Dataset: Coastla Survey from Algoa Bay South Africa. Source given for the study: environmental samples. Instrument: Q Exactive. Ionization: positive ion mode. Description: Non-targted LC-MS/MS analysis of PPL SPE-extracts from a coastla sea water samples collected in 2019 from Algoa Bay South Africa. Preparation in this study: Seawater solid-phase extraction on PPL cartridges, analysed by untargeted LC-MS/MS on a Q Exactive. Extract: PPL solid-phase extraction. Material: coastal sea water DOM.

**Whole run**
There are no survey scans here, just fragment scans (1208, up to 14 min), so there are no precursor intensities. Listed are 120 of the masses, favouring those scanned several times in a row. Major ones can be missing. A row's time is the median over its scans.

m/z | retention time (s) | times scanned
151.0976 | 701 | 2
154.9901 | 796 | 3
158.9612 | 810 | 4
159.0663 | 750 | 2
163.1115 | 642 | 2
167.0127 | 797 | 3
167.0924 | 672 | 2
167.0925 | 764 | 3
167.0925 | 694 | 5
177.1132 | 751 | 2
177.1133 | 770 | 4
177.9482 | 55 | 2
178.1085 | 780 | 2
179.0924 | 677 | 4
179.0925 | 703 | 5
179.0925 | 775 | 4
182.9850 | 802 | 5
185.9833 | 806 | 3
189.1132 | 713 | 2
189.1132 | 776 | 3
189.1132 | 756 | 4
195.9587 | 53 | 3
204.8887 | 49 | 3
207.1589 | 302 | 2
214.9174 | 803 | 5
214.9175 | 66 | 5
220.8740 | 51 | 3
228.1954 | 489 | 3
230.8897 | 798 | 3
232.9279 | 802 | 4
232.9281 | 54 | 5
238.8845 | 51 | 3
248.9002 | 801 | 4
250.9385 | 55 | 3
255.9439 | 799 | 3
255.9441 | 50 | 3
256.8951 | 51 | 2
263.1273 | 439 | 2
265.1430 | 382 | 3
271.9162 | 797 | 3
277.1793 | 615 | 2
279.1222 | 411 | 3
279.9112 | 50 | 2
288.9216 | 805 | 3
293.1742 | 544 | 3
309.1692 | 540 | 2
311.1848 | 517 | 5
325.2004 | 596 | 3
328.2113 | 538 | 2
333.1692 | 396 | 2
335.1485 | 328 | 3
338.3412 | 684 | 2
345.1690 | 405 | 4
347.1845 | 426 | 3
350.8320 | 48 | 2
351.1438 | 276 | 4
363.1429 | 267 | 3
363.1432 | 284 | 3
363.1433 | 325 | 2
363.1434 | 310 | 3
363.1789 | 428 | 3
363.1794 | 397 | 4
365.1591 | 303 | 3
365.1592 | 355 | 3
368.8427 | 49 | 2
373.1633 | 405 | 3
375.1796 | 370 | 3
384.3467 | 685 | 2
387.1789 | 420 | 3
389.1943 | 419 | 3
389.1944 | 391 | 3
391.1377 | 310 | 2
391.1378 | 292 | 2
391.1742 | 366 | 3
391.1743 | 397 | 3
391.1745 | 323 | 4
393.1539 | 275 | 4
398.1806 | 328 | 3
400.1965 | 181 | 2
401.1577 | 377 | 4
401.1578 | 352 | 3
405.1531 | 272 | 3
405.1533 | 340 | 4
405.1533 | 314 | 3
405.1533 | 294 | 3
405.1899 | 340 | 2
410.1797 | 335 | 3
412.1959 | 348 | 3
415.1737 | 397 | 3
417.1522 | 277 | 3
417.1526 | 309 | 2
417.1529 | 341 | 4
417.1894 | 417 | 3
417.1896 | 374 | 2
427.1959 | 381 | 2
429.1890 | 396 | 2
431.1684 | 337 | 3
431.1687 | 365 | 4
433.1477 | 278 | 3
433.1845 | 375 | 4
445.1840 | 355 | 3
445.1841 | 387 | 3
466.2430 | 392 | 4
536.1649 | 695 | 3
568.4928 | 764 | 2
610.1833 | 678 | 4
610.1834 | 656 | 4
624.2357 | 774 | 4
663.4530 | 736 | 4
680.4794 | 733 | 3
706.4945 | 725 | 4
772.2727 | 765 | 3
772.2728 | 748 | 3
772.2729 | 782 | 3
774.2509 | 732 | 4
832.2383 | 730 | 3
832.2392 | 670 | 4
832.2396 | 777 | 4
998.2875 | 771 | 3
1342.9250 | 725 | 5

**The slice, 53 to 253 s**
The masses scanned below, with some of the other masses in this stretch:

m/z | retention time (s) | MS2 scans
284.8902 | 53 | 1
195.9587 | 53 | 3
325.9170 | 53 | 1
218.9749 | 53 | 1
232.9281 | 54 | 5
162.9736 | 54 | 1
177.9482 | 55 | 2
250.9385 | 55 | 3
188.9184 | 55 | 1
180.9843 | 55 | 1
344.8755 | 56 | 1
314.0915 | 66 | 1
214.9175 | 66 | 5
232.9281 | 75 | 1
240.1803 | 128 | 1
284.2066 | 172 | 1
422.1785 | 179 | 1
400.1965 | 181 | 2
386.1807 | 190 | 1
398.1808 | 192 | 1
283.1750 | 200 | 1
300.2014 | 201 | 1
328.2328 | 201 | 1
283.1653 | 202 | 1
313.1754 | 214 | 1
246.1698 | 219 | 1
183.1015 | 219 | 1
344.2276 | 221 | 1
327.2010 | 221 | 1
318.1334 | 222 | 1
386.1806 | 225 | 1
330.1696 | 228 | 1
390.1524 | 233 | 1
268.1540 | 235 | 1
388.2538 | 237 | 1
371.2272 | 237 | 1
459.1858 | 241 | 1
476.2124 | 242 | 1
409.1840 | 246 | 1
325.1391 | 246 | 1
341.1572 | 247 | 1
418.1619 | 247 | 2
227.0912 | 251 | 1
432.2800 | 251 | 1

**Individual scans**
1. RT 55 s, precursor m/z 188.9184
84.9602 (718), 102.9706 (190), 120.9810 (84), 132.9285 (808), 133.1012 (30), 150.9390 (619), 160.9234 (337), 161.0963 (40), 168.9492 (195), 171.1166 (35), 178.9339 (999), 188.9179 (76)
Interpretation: Likely inorganic or metal-containing ion.

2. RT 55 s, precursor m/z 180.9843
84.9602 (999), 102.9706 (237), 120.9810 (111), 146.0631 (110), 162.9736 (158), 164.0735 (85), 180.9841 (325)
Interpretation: Likely inorganic or metal-containing ion.

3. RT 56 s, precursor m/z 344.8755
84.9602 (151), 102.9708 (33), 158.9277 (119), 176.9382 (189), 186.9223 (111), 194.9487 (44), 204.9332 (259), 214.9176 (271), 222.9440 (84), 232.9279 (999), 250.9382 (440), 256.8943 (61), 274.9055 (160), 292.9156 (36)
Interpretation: Likely inorganic or metal-containing ion.

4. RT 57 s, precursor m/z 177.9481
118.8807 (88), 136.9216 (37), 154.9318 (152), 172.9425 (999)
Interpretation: Likely inorganic or metal-containing ion.

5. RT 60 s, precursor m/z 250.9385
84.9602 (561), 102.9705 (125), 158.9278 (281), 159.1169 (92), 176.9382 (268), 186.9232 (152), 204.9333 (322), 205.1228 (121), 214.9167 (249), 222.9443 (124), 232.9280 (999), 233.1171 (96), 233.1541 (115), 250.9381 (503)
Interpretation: Likely inorganic or metal-containing ion.

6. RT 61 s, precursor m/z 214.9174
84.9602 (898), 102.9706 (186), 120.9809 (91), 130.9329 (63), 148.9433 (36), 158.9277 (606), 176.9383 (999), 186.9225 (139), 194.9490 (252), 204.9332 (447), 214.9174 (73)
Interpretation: Likely inorganic or metal-containing ion.

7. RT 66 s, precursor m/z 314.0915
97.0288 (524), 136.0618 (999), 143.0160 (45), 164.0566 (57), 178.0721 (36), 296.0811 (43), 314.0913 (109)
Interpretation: C11H15N5O4S, seen as [M+H]+. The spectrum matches 5'-Deoxy-5'-(methylsulfinyl)adenosine, CS(=O)CC1OC(n2cnc3c(N)ncnc32)C(O)C1O (MSI level 2). Isomers are not excluded. Class: Nucleosides, nucleotides, and analogues / 5'-deoxyribonucleosides.
Fragment ions:
m/z 97.0288 C5H5O2+
m/z 143.0160 C6H7O2S+
m/z 164.0566 C6H6N5O+
m/z 178.0721 C7H8N5O+
m/z 314.0913 C11H16N5O4S+ precursor

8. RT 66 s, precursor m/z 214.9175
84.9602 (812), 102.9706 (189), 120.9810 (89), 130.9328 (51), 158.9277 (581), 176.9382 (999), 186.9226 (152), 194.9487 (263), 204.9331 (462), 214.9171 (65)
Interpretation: Likely inorganic or metal-containing ion.

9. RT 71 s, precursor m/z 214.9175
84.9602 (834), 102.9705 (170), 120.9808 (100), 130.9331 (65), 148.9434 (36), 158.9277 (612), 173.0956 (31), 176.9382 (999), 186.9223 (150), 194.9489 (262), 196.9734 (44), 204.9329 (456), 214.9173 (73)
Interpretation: Likely inorganic or metal-containing ion.

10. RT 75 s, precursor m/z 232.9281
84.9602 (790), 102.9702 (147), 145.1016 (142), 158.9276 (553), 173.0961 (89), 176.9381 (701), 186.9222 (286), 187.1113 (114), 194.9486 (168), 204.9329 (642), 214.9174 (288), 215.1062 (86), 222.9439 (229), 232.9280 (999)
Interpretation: Likely inorganic or metal-containing ion.

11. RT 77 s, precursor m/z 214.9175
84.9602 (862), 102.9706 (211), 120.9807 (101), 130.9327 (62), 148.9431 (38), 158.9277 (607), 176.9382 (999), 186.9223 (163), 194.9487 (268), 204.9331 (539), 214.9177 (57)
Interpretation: Likely inorganic or metal-containing ion.

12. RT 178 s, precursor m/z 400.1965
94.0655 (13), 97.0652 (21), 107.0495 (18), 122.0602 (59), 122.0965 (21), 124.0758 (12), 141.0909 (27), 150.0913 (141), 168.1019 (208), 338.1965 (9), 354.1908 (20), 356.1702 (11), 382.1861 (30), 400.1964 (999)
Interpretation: C19H29NO8, seen as [M+H]+. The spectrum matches Onetine, CC1CC(O)(C(C)O)C(=O)OC2CCN(C)CC=C(COC(=O)C1(C)O)C2=O (MSI level 2). Isomers are not excluded. Belongs to Macrolides and analogues.
Fragment ions:
m/z 94.0655 C6H8N+
m/z 97.0652 C6H9O+
m/z 107.0495 C7H7O+
m/z 122.0602 C7H8NO+
m/z 122.0965 C8H12N+
m/z 124.0758 C7H10NO+
m/z 141.0909 C8H13O2+
m/z 150.0913 C9H12NO+
m/z 168.1019 C9H14NO2+
m/z 338.1965 C18H28NO5+ loss of CH2O3
m/z 354.1908 C18H28NO6+ loss of CH2O2
m/z 356.1702 C17H26NO7+ loss of C2H4O
m/z 382.1861 C19H28NO7+ loss of H2O
m/z 400.1964 C19H30NO8+ precursor

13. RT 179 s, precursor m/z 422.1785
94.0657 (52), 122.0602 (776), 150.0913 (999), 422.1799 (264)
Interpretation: Elutes with scan 12, and the two masses fit one molecule, C19H29NO8, as [M+H]+ there and [M+Na]+ here. Tentatively Onetine, CC1CC(O)(C(C)O)C(=O)OC2CCN(C)CC=C(COC(=O)C1(C)O)C2=O or a related isomer (C19H29NO8, [M+Na]+). Likely class: Macrolides and analogues. This ion alone may not settle the call.
Fragment ions:
m/z 94.0657 C6H8N+
m/z 122.0602 C7H8NO+
m/z 150.0913 C9H12NO+
m/z 422.1799 C19H29NNaO8+ precursor

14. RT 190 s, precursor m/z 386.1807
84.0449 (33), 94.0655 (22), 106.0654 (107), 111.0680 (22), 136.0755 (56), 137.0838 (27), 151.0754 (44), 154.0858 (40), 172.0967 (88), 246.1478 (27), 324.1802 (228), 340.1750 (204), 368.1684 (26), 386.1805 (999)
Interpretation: Ion C18H28NO8+, likely [M+H]+ of C18H27NO8; structure open.
Fragment ions:
m/z 84.0449 C4H6NO+
m/z 94.0655 C6H8N+
m/z 106.0654 C7H8N+
m/z 136.0755 C8H10NO+
m/z 137.0838 C8H11NO+•
m/z 151.0754 C9H11O2+
m/z 154.0858 C8H12NO2+
m/z 172.0967 C8H14NO3+
m/z 324.1802 C17H26NO5+ loss of CH2O3
m/z 340.1750 C17H26NO6+ loss of CH2O2
m/z 386.1805 C18H28NO8+ precursor

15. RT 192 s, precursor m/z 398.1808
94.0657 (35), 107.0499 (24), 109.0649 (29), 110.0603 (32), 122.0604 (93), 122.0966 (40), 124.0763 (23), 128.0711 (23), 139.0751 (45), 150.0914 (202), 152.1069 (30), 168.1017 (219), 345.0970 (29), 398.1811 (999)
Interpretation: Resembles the [M+H]+ spectrum of Onetine (CC1CC(O)(C(C)O)C(=O)OC2CCN(C)CC=C(COC(=O)C1(C)O)C2=O, m/z 400.1966); the precursor differs by -H2. 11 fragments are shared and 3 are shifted. So [M+H]+ of C19H27NO8. The link is tentative.
Fragment ions:
m/z 94.0657 C6H8N+
m/z 107.0499 C7H7O+
m/z 109.0649 C7H9O+
m/z 110.0603 C6H8NO+
m/z 122.0604 C7H8NO+
m/z 122.0966 C8H12N+
m/z 124.0763 C7H10NO+
m/z 139.0751 C8H11O2+
m/z 150.0914 C9H12NO+
m/z 152.1069 C9H14NO+
m/z 168.1017 C9H14NO2+
m/z 398.1811 C19H28NO8+ precursor

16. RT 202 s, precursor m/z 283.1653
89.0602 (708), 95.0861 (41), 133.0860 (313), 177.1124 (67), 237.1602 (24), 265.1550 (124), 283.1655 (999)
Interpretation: Best ion formula, uncertain: C14H23N2O4+. This ion alone may not settle the call.
Fragment ions:
m/z 95.0861 C7H11+
m/z 265.1550 C14H21N2O3+ loss of H2O
m/z 283.1655 C14H23N2O4+ precursor

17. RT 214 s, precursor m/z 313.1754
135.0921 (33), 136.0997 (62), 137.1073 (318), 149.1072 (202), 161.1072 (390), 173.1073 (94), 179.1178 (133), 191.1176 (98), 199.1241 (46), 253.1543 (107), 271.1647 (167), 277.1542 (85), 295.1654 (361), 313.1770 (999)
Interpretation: Ion C15H25N2O5+, likely [M+H]+ of C15H24N2O5; structure open. Likely class: Benzene and substituted derivatives.
Fragment ions:
m/z 135.0921 C8H11N2+
m/z 136.0997 C8H12N2+•
m/z 137.1073 C8H13N2+
m/z 149.1072 C9H13N2+
m/z 161.1072 C10H13N2+
m/z 179.1178 C10H15N2O+
m/z 191.1176 C11H15N2O+
m/z 199.1241 C13H15N2+
m/z 253.1543 C13H21N2O3+ loss of C2H4O2
m/z 271.1647 C13H23N2O4+ loss of C2H2O
m/z 277.1542 C15H21N2O3+ loss of 2 H2O
m/z 295.1654 C15H23N2O4+ loss of H2O
m/z 313.1770 C15H25N2O5+ precursor
Candidates for C15H24N2O5 [M+H]+, with the chance of each:
CC(=O)Nc1cc(C)c(C)cc1NCC(O)C(O)C(O)CO (in silico), p=21%
none of these, p=79%

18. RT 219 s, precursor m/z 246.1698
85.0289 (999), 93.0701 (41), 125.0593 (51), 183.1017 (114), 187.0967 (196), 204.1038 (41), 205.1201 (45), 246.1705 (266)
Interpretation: Composition C12H24NO4+; not identified further.
Fragment ions:
m/z 85.0289 C4H5O2+
m/z 93.0701 C7H9+
m/z 125.0593 C7H9O2+
m/z 183.1017 C10H15O3+
m/z 187.0967 C9H15O4+ loss of C3H9N
m/z 246.1705 C12H24NO4+ precursor

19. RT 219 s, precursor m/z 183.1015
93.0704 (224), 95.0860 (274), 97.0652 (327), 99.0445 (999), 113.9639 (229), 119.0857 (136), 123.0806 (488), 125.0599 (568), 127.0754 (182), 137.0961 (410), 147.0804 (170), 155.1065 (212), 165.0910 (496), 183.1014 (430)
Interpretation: Composition C10H15O3+; not identified further.
Fragment ions:
m/z 93.0704 C7H9+ loss of C3H6O3
m/z 95.0860 C7H11+ loss of C3H4O3
m/z 97.0652 C6H9O+ loss of C4H6O2
m/z 99.0445 C5H7O2+ loss of C5H8O
m/z 119.0857 C9H11+ loss of CH2O2 + H2O
m/z 123.0806 C8H11O+ loss of C2H4O2
m/z 125.0599 C7H9O2+ loss of C3H6O
m/z 127.0754 C7H11O2+ loss of C3H4O
m/z 137.0961 C9H13O+ loss of CH2O2
m/z 147.0804 C10H11O+ loss of 2 H2O
m/z 155.1065 C9H15O2+ loss of CO
m/z 165.0910 C10H13O2+ loss of H2O
m/z 183.1014 C10H15O3+ precursor

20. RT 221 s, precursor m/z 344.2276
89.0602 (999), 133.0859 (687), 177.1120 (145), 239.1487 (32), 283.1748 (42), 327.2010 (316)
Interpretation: [M+NH4]+ of C14H30O8: heptaethylene glycol, OCCOCCOCCOCCOCCOCCOCCO. Likely class: Organooxygen compounds.
Fragment ions:
m/z 89.0602 C4H9O2+ (piece *CCOCCO)
m/z 133.0859 C6H13O3+ (piece *CCOCCOCCO)
m/z 177.1120 C8H17O4+ (piece *CCOCCOCCOCCO)
m/z 283.1748 C12H27O7+ (piece *OCCOCCOCCOCCOCCOCCO)
m/z 327.2010 C14H31O8+ loss of NH3
Candidates for C14H30O8 [M+NH4]+, with the chance of each:
heptaethylene glycol, OCCOCCOCCOCCOCCOCCOCCO, p=96%
none of these, p=4%

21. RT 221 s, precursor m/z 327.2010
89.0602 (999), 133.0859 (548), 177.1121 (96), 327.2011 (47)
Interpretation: Elutes with scan 20, and the two masses fit one molecule, C14H30O8, as [M+NH4]+ there and [M+H]+ here. So this ion is probably C14H31O8+.
Fragment ions:
m/z 89.0602 C4H9O2+
m/z 133.0859 C6H13O3+
m/z 177.1121 C8H17O4+
m/z 327.2011 C14H31O8+ precursor

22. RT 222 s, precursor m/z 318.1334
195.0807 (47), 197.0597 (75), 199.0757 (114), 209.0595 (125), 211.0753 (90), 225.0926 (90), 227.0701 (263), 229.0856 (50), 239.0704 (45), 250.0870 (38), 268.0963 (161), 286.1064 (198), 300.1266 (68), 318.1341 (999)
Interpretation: Ion C17H20NO5+, likely [M+H]+ of C17H19NO5; structure open.
Fragment ions:
m/z 195.0807 C14H11O+
m/z 197.0597 C13H9O2+
m/z 199.0757 C13H11O2+
m/z 209.0595 C14H9O2+
m/z 211.0753 C14H11O2+
m/z 225.0926 C15H13O2+ loss of C2H7NO3
m/z 227.0701 C14H11O3+ loss of C3H9NO2
m/z 229.0856 C14H13O3+ loss of C3H7NO2
m/z 239.0704 C15H11O3+
m/z 250.0870 C16H12NO2+
m/z 268.0963 C16H14NO3+
m/z 318.1341 C17H20NO5+ precursor
Candidates for C17H19NO5 [M+H]+, with the chance of each:
Haemanthidine, COC1C=CC23c4cc5c(cc4C(O)N(CC2O)C3C1)OCO5, p=18%
COC1C=CC23c4cc5c(cc4C(O)OC2CNC3C1)OCO5 (in silico), p=3%
none of these, p=79%

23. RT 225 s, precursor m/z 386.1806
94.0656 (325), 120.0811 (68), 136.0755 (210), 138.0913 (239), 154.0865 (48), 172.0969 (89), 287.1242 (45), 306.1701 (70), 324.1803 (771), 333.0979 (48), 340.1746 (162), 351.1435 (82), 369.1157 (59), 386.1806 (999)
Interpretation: Ion C18H28NO8+, likely [M+H]+ of C18H27NO8; structure open.
Fragment ions:
m/z 94.0656 C6H8N+
m/z 120.0811 C8H10N+
m/z 136.0755 C8H10NO+
m/z 138.0913 C8H12NO+
m/z 154.0865 C8H12NO2+
m/z 172.0969 C8H14NO3+
m/z 306.1701 C17H24NO4+ loss of CH4O4
m/z 324.1803 C17H26NO5+ loss of CH2O3
m/z 351.1435 C18H23O7+ loss of H2O + NH3
m/z 386.1806 C18H28NO8+ precursor

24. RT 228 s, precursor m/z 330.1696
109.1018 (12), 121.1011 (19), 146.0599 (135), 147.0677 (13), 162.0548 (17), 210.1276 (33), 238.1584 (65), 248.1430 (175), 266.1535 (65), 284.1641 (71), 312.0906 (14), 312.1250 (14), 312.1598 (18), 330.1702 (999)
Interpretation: Ion C19H24NO4+, likely [M+H]+ of C19H23NO4; structure open.
Fragment ions:
m/z 109.1018 C8H13+
m/z 121.1011 C9H13+
m/z 146.0599 C9H8NO+
m/z 162.0548 C9H8NO2+
m/z 210.1276 C15H16N+
m/z 248.1430 C18H18N+
m/z 266.1535 C18H20NO+ loss of CH2O2 + H2O
m/z 284.1641 C18H22NO2+ loss of CH2O2
m/z 312.1598 C19H22NO3+ loss of H2O
m/z 330.1702 C19H24NO4+ precursor

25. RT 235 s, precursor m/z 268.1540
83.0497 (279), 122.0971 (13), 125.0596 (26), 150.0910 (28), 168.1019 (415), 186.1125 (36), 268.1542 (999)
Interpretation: Composition C14H22NO4+; not identified further.
Fragment ions:
m/z 83.0497 C5H7O+
m/z 125.0596 C7H9O2+
m/z 150.0910 C9H12NO+
m/z 168.1019 C9H14NO2+
m/z 186.1125 C9H16NO3+ loss of C5H6O
m/z 268.1542 C14H22NO4+ precursor

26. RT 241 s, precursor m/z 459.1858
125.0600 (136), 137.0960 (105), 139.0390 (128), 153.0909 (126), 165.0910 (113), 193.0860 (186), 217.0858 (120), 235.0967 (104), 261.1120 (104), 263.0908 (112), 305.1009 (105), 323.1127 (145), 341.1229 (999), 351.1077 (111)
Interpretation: Best ion formula, uncertain: C21H31O11+.
Fragment ions:
m/z 125.0600 C7H9O2+
m/z 137.0960 C9H13O+
m/z 139.0390 C7H7O3+
m/z 153.0909 C9H13O2+
m/z 165.0910 C10H13O2+
m/z 193.0860 C11H13O3+
m/z 217.0858 C13H13O3+
m/z 235.0967 C13H15O4+
m/z 261.1120 C15H17O4+
m/z 323.1127 C16H19O7+
m/z 341.1229 C16H21O8+

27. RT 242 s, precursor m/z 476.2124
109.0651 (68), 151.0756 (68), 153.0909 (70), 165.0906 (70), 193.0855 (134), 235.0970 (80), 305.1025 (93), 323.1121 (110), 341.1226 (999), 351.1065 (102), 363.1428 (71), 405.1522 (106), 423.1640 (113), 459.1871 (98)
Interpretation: Best ion formula, uncertain: C21H34NO11+.
Fragment ions:
m/z 109.0651 C7H9O+
m/z 151.0756 C9H11O2+
m/z 153.0909 C9H13O2+
m/z 165.0906 C10H13O2+
m/z 193.0855 C11H13O3+
m/z 235.0970 C13H15O4+
m/z 341.1226 C16H21O8+
m/z 459.1871 C21H31O11+ loss of NH3

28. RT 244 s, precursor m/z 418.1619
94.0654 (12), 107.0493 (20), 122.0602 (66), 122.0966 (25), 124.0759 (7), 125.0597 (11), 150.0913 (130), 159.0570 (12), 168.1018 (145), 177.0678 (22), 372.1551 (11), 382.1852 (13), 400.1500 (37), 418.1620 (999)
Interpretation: Ion C19H29ClNO7+, likely [M+H]+ of C19H28ClNO7; structure open.
Fragment ions:
m/z 94.0654 C6H8N+
m/z 107.0493 C7H7O+
m/z 122.0602 C7H8NO+
m/z 122.0966 C8H12N+
m/z 124.0759 C7H10NO+
m/z 125.0597 C7H9O2+
m/z 150.0913 C9H12NO+
m/z 159.0570 C8H12ClO+
m/z 168.1018 C9H14NO2+
m/z 177.0678 C8H14ClO2+
m/z 418.1620 C19H29ClNO7+ precursor

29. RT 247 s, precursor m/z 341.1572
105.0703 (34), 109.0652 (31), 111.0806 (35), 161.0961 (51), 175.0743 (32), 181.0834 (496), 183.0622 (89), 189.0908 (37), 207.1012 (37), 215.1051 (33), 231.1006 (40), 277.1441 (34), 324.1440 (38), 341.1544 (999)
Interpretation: Fragments with one fitting formula: 111.0806 C7H11O+, 109.0652 C7H9O+, 105.0703 C8H9+. No confident formula. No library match.

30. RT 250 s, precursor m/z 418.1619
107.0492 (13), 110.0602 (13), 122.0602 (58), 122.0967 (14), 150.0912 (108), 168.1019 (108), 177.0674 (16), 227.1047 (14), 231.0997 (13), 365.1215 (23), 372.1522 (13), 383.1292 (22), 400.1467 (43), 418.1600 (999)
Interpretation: Fragments with one fitting formula: 122.0967 C8H12N+, 122.0602 C7H8NO+, 110.0602 C6H8NO+. No confident formula. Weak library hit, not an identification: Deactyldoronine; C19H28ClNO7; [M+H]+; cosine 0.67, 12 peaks.

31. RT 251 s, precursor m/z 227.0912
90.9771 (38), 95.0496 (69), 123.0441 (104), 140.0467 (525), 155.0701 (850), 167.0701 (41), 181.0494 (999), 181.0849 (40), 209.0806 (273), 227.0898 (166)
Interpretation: Tentatively COc1cc(C(=O)CCO)cc(OC)c1O or a related isomer (C11H14O5, [M+H]+). Likely class: Organooxygen compounds.
Fragment ions:
m/z 95.0496 C6H7O+
m/z 123.0441 C7H7O2+
m/z 140.0467 C7H8O3+•
m/z 155.0701 C8H11O3+ loss of C3H4O2
m/z 167.0701 C9H11O3+ loss of C2H4O2
m/z 181.0494 C9H9O4+ loss of C2H6O
m/z 209.0806 C11H13O4+ loss of H2O
m/z 227.0898 C11H15O5+ precursor
Candidates for C11H14O5 [M+H]+, with the chance of each:
COc1cc(C(=O)CCO)cc(OC)c1O, p=40%
none of these, p=60%

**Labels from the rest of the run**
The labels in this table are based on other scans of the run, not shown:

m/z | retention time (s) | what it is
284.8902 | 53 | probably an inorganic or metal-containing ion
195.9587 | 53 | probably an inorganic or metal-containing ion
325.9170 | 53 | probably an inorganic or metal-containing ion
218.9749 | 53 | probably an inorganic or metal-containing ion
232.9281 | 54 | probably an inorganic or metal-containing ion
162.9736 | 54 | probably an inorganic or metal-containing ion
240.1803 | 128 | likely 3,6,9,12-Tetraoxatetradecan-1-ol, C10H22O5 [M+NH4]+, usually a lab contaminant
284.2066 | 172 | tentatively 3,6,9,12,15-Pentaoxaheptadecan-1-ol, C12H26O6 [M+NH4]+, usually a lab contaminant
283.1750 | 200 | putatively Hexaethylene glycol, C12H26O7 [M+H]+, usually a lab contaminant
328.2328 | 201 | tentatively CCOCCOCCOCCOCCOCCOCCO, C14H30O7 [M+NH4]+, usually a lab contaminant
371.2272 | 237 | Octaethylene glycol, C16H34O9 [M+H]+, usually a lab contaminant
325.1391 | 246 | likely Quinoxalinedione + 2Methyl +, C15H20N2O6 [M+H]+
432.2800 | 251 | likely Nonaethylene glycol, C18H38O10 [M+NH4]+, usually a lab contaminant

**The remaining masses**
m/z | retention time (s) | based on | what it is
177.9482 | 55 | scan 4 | probably an inorganic or metal-containing ion
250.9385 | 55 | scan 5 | probably an inorganic or metal-containing ion
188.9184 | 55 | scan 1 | probably an inorganic or metal-containing ion
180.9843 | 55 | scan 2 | probably an inorganic or metal-containing ion
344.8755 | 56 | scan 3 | probably an inorganic or metal-containing ion
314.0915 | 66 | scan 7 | putatively 5'-Deoxy-5'-(methylsulfinyl)adenosine, C11H15N5O4S [M+H]+
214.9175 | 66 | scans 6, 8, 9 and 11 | probably an inorganic or metal-containing ion
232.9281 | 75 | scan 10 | probably an inorganic or metal-containing ion
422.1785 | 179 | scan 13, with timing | probably [M+Na]+ of the molecule that gives 400.1965 (putatively Onetine)
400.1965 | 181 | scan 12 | putatively Onetine, C19H29NO8 [M+H]+
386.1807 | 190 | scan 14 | probably C18H27NO8 [M+H]+
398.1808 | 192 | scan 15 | probably C19H27NO8 [M+H]+
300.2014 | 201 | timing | probably [M+NH4]+ of the molecule that gives 283.1750 (putatively Hexaethylene glycol), usually a lab contaminant
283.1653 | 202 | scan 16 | tentatively C14H23N2O4+
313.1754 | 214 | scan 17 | probably C15H24N2O5 [M+H]+
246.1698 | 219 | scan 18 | C12H24NO4+
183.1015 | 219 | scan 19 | C10H15O3+
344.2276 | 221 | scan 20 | heptaethylene glycol, C14H30O8 [M+NH4]+, usually a lab contaminant
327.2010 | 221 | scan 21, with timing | probably [M+H]+ of the molecule that gives 344.2276 (heptaethylene glycol), usually a lab contaminant
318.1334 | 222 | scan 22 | probably C17H19NO5 [M+H]+
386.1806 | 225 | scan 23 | probably C18H27NO8 [M+H]+
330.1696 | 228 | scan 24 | probably C19H23NO4 [M+H]+
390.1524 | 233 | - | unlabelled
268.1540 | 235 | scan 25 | C14H22NO4+
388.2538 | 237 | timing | probably [M+NH4]+ of the molecule that gives 371.2272 (Octaethylene glycol), usually a lab contaminant
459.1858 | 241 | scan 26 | tentatively C21H31O11+
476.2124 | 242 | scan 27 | tentatively C21H34NO11+
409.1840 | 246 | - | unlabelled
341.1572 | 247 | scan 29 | unlabelled
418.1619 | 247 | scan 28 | probably C19H28ClNO7 [M+H]+
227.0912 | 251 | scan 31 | tentatively COc1cc(C(=O)CCO)cc(OC)c1O or an isomer, C11H14O5 [M+H]+

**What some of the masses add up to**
- At 181 s, 2 masses probably come from one molecule, putatively Onetine (C19H29NO8): 400.1965 [M+H]+ and 422.1785 [M+Na]+.
- At 200 s, 2 masses probably come from one molecule, putatively Hexaethylene glycol (C12H26O7), usually a lab contaminant: 283.1750 [M+H]+ and 300.2014 [M+NH4]+.
- At 221 s, 2 masses probably come from one molecule, heptaethylene glycol (C14H30O8), usually a lab contaminant: 344.2276 [M+NH4]+ and 327.2010 [M+H]+.
- At 237 s, 2 masses probably come from one molecule, Octaethylene glycol (C16H34O9), usually a lab contaminant: 371.2272 [M+H]+ and 388.2538 [M+NH4]+.